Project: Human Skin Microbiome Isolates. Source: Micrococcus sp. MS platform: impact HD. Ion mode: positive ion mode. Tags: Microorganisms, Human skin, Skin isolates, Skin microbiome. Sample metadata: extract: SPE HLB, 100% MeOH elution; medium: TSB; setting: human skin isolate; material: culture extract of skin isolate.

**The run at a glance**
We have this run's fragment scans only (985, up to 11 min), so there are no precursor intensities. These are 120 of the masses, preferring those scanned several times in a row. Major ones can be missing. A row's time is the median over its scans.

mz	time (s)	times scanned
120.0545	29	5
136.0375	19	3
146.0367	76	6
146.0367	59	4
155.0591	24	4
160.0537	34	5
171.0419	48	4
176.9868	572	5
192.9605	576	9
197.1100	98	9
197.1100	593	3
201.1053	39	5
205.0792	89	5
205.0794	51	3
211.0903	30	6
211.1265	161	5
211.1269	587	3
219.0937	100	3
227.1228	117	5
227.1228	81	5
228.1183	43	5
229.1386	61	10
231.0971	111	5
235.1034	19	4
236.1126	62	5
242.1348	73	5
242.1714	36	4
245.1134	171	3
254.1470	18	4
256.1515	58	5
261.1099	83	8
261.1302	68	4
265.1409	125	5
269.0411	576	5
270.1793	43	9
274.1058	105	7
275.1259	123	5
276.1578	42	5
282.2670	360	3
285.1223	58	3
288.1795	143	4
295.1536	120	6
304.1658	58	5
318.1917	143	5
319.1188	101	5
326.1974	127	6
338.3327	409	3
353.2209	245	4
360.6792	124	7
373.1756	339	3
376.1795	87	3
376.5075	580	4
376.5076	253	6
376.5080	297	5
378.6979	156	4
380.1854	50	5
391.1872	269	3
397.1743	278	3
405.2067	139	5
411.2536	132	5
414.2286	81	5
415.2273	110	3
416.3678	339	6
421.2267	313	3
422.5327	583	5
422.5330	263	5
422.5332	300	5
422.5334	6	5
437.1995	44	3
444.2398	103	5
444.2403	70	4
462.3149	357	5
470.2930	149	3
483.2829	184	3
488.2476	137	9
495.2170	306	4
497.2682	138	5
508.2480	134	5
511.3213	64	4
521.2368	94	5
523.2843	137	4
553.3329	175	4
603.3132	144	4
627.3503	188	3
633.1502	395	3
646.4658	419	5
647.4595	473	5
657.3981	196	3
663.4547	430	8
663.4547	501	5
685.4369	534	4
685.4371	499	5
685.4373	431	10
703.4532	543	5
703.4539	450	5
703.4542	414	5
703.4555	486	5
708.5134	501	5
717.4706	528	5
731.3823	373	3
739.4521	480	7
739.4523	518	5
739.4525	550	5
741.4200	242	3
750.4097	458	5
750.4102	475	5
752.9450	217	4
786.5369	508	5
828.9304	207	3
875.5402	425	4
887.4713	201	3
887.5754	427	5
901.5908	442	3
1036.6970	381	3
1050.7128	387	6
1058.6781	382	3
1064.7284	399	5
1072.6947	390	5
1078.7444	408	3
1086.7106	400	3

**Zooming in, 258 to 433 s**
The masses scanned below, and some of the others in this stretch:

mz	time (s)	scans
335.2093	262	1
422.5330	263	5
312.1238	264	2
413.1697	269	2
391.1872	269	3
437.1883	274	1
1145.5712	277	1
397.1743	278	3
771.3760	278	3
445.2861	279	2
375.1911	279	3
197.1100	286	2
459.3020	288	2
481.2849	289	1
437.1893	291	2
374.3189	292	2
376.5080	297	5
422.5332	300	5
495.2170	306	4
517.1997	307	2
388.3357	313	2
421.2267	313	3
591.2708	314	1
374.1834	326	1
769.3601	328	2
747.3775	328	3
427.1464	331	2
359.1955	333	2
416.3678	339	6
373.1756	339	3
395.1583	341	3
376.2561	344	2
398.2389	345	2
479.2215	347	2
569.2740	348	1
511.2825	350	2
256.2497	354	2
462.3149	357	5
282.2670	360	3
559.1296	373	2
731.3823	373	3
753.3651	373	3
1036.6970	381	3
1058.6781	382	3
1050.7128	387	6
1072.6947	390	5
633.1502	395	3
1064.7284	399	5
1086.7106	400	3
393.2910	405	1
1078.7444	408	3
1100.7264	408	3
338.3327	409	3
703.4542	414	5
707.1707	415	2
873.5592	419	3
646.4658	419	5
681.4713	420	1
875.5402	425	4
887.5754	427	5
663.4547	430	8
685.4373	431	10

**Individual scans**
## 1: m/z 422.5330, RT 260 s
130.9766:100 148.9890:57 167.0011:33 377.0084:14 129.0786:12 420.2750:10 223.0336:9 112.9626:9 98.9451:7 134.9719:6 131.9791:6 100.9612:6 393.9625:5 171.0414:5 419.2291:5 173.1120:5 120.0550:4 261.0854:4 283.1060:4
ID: Reads as inorganic or metal-containing ion.

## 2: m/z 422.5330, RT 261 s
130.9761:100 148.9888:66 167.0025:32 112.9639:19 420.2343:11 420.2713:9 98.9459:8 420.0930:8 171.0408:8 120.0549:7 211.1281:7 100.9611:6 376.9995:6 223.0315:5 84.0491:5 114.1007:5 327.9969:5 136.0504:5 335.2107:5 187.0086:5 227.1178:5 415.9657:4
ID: Reads as inorganic or metal-containing ion.

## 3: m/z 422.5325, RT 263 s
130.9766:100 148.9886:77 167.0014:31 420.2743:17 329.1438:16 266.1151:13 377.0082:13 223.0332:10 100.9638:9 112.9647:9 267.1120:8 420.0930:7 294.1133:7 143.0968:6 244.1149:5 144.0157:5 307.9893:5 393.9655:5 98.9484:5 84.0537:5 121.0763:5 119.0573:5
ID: Reads as inorganic or metal-containing ion.

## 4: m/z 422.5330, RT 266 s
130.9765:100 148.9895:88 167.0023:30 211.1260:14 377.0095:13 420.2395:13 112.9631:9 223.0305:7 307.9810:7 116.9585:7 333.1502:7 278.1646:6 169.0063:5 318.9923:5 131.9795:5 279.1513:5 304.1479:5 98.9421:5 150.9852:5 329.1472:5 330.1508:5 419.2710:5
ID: Reads as inorganic or metal-containing ion.

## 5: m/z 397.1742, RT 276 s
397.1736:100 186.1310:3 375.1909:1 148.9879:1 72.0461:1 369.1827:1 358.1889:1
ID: Tentative composition C20H26N2NaO5+. This scan alone may not settle the call.

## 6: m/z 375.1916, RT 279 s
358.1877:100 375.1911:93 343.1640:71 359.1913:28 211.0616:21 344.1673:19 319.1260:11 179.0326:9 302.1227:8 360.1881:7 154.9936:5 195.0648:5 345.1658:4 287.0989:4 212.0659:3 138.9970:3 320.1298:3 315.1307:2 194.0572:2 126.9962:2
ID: Tentative composition C20H27N2O5+. Another ion of the same compound would help confirm this.

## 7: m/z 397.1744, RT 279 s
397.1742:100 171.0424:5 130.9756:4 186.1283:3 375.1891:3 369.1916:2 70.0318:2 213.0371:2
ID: Tentative composition C20H26N2NaO5+. This scan alone may not settle the call.

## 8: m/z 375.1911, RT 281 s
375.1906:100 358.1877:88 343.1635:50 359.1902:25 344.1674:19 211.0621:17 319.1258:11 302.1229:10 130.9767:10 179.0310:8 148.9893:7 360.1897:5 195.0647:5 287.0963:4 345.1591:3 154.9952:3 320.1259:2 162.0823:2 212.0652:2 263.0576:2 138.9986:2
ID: Tentative composition C20H27N2O5+. Another ion of the same compound would help confirm this.

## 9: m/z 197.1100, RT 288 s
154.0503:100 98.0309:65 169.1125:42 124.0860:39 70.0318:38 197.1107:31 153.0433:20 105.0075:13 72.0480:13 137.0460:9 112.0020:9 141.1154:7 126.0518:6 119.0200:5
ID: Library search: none. No formula scored well.

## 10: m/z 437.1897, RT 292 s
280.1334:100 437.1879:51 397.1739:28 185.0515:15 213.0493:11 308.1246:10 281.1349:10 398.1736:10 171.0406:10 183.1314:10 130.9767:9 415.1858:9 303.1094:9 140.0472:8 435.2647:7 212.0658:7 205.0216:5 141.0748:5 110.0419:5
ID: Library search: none. Tentative formulas, best first: C19H30N2NaO8+, score 0.09. Fragments with one fitting formula: 171.0406 C6H7N2O4+.

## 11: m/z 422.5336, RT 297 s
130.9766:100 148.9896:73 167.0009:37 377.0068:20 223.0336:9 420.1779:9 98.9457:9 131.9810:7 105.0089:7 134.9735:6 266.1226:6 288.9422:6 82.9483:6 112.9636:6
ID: Reads as inorganic or metal-containing ion.

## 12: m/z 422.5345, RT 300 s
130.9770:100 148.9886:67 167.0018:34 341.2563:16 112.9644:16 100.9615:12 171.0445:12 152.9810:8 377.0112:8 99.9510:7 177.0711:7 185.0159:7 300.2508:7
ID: Reads as inorganic or metal-containing ion.

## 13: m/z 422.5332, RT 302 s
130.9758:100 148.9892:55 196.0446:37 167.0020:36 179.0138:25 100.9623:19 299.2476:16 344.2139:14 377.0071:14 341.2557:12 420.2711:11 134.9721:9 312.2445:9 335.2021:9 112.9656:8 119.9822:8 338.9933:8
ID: Reads as inorganic or metal-containing ion.

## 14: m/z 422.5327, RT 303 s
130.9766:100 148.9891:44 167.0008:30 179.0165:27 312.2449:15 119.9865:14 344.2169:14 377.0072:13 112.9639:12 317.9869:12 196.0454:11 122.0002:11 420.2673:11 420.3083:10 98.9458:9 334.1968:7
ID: Reads as inorganic or metal-containing ion. This scan alone may not settle the call.

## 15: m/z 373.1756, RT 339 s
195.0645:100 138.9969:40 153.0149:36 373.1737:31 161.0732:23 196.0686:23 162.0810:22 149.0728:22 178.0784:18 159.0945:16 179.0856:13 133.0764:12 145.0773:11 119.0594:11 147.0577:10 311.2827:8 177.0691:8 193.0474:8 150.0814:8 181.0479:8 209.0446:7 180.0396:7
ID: Tentative composition C20H25N2O5+. Another ion of the same compound would help confirm this.

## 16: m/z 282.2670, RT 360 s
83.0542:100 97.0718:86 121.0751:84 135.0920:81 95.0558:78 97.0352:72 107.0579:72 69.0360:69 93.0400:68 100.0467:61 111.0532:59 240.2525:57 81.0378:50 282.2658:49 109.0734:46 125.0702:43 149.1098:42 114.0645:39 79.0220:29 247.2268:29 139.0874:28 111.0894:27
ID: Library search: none. No formula scored well.

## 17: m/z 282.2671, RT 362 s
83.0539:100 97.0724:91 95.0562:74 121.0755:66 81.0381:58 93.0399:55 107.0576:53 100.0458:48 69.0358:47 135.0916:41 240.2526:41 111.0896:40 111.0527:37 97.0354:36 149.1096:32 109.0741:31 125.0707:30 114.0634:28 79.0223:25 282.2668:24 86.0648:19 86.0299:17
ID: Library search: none. No formula scored well.

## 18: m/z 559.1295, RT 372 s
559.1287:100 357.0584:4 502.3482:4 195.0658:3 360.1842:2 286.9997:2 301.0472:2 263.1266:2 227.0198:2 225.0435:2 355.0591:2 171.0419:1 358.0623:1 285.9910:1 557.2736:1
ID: Tentative composition C26H25ClN6NaO3S+. This scan alone may not settle the call.
Assigned peaks:
559.1287 C26H25ClN6NaO3S+ precursor
360.1842 C23H24N2O2+•
357.0584 C22H13O3S+
Ranked candidates for C26H25ClN6O3S [M+Na]+:
0.08 N#CCCN(C1CCCC1)S(=O)(=O)c1ccc(Nc2ncc3c(n2)-c2ccc(Cl)cc2NC(=O)C3)cc1
0.03 [C-]#[N+]CCN(C1CCCC1)S(=O)(=O)c1ccc(Nc2ncc3c(n2)-c2ccc(Cl)cc2NC(=O)C3)cc1
0.89 other

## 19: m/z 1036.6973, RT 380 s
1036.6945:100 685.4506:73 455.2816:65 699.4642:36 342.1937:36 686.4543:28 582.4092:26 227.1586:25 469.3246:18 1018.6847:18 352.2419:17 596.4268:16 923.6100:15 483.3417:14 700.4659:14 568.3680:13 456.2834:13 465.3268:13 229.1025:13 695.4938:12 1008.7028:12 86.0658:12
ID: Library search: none. No formula scored well. Precursor loses H2O to 1018.6847, CO to 1008.7028.

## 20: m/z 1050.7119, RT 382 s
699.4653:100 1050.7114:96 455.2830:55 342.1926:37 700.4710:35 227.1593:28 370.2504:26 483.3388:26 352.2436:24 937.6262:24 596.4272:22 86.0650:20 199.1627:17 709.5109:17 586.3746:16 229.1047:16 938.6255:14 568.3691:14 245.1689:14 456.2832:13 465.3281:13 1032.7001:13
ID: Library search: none. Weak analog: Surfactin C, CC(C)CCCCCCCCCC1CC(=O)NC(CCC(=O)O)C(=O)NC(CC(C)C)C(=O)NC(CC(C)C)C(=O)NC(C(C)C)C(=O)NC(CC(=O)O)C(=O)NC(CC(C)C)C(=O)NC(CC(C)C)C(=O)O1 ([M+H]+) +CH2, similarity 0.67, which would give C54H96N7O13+. No formula scored well. Precursor loses H2O to 1032.7001.

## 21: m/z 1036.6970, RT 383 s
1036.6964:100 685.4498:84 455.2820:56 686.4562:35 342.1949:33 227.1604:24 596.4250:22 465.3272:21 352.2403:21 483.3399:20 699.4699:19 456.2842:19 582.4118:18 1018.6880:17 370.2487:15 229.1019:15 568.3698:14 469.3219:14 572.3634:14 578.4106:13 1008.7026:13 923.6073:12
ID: Tentative composition C53H94N7O13+. Another ion of the same compound would help confirm this.
Assigned peaks:
1036.6964 C53H94N7O13+ precursor
578.4106 C27H56N5O8+
483.3399 C21H47N4O8+
370.2487 C22H32N3O2+
352.2403 C24H32O2+•
342.1949 C20H26N2O3+•

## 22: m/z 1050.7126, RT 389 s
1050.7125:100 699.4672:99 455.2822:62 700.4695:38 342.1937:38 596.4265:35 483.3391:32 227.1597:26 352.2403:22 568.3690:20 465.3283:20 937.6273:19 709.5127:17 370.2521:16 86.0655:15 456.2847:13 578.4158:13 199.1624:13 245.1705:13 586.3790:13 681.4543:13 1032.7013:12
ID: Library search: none. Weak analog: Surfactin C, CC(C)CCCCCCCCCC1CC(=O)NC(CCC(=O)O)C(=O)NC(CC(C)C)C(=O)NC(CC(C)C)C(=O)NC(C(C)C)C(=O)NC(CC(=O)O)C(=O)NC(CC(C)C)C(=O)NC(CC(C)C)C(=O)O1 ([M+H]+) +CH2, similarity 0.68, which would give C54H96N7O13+. No formula scored well. Precursor loses H2O to 1032.7013.

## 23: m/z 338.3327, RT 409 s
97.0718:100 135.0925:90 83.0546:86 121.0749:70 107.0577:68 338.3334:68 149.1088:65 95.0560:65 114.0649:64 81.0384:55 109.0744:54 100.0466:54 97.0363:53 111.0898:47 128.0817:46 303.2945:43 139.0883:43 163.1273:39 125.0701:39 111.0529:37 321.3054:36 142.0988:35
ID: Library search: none. No formula scored well. Precursor loses NH3 to 321.3054, H2O + NH3 to 303.2945. Fragments with one fitting formula: 128.0817 C5H10N3O+.

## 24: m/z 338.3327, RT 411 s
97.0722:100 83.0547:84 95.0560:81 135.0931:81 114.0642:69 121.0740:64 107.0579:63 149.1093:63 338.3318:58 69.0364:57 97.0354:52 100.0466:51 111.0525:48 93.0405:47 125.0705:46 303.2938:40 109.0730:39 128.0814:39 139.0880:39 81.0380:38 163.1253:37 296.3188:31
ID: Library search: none. No formula scored well. Fragments with one fitting formula: 128.0814 C5H10N3O+, 125.0705 C6H9N2O+.

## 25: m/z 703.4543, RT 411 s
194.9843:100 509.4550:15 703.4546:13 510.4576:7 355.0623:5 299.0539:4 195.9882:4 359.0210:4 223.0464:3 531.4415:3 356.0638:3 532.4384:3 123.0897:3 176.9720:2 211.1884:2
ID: Tentative composition C35H69NaO10P+.

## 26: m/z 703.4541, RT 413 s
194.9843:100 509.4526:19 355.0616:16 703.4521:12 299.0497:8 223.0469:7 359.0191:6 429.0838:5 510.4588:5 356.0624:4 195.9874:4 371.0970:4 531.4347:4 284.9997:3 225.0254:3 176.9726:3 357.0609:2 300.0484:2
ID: Tentative composition C35H69NaO10P+.
Assigned peaks:
703.4521 C35H69NaO10P+ precursor
509.4526 C30H62NaO4+

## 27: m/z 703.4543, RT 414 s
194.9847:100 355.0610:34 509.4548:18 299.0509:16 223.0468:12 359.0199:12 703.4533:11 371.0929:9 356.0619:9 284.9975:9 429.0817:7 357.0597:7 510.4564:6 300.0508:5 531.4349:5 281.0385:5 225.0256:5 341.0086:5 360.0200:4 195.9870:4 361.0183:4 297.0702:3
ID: Tentative composition C35H69NaO10P+.
Assigned peaks:
703.4533 C35H69NaO10P+ precursor
299.0509 C7H17NaO9P+
284.9975 C5H11NaO10P+

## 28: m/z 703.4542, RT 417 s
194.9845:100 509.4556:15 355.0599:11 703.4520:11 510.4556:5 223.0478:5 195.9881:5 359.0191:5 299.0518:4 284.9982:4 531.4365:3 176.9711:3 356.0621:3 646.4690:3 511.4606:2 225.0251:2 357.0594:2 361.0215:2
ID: Tentative composition C35H69NaO10P+.

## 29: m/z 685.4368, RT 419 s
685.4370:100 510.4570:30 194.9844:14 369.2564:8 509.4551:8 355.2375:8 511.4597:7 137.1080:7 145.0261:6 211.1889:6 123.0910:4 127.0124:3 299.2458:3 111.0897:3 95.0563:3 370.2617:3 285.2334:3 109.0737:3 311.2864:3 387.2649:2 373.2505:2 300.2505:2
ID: The ion is C42H63NaO4P+. Another ion of the same compound would help confirm this.

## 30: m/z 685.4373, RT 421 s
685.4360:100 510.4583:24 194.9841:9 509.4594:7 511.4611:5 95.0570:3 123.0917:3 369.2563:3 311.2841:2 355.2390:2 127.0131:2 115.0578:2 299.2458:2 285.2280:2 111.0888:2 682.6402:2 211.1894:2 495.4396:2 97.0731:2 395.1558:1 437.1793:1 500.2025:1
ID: The ion is C42H63NaO4P+. Another ion of the same compound would help confirm this.

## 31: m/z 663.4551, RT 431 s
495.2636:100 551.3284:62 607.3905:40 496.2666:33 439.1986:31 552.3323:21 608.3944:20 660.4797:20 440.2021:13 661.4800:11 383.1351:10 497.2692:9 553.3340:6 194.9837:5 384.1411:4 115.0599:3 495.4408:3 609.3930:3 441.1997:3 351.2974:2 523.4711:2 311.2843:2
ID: Tris(2,4-di-tert-butylphenyl)phosphate, C42H63O4P, [M+H]+, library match (level 2). SMILES CC(C)(C)c1ccc(OP(=O)(Oc2ccc(C(C)(C)C)cc2C(C)(C)C)Oc2ccc(C(C)(C)C)cc2C(C)(C)C)c(C(C)(C)C)c1.
Assigned peaks:
607.3905 C38H56O4P+ loss of C4H8
551.3284 C34H48O4P+

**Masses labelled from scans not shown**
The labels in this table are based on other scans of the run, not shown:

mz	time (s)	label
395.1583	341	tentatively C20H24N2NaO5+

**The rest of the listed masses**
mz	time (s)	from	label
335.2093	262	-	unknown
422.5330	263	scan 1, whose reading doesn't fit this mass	unknown
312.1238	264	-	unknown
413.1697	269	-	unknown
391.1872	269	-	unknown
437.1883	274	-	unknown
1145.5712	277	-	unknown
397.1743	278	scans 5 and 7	tentatively C20H26N2NaO5+
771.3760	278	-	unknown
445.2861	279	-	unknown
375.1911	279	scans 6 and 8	tentatively C20H27N2O5+
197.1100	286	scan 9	unknown
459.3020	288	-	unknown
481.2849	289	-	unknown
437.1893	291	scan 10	unknown
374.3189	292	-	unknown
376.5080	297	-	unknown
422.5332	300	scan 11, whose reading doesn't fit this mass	unknown
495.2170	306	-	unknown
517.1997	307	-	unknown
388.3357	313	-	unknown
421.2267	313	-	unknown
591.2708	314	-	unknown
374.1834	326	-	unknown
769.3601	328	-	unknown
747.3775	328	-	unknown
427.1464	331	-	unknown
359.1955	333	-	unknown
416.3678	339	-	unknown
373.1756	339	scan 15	tentatively C20H25N2O5+
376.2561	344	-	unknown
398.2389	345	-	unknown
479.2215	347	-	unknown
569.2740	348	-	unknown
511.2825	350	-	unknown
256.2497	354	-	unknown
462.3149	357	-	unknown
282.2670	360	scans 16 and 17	unknown
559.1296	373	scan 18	tentatively C26H25ClN6NaO3S+
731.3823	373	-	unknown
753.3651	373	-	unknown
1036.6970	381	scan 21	tentatively C53H94N7O13+
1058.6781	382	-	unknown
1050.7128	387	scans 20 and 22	unknown
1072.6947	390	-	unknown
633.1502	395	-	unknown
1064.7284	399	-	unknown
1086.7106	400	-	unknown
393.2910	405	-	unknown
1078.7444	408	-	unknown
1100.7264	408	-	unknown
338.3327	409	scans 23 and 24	unknown
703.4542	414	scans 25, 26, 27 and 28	tentatively C35H69NaO10P+
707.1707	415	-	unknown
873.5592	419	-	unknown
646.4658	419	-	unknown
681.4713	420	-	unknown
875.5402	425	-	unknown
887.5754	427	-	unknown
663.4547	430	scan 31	putatively Tris(2,4-di-tert-butylphenyl)phosphate, C42H63O4P [M+H]+, usually a lab contaminant
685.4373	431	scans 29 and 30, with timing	probably [M+Na]+ of the molecule that gives 663.4547 (putatively Tris(2,4-di-tert-butylphenyl)phosphate), usually a lab contaminant

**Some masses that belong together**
- At 430 s, 2 masses probably come from one molecule, putatively Tris(2,4-di-tert-butylphenyl)phosphate (C42H63O4P), usually a lab contaminant: 663.4547 [M+H]+ and 685.4373 [M+Na]+.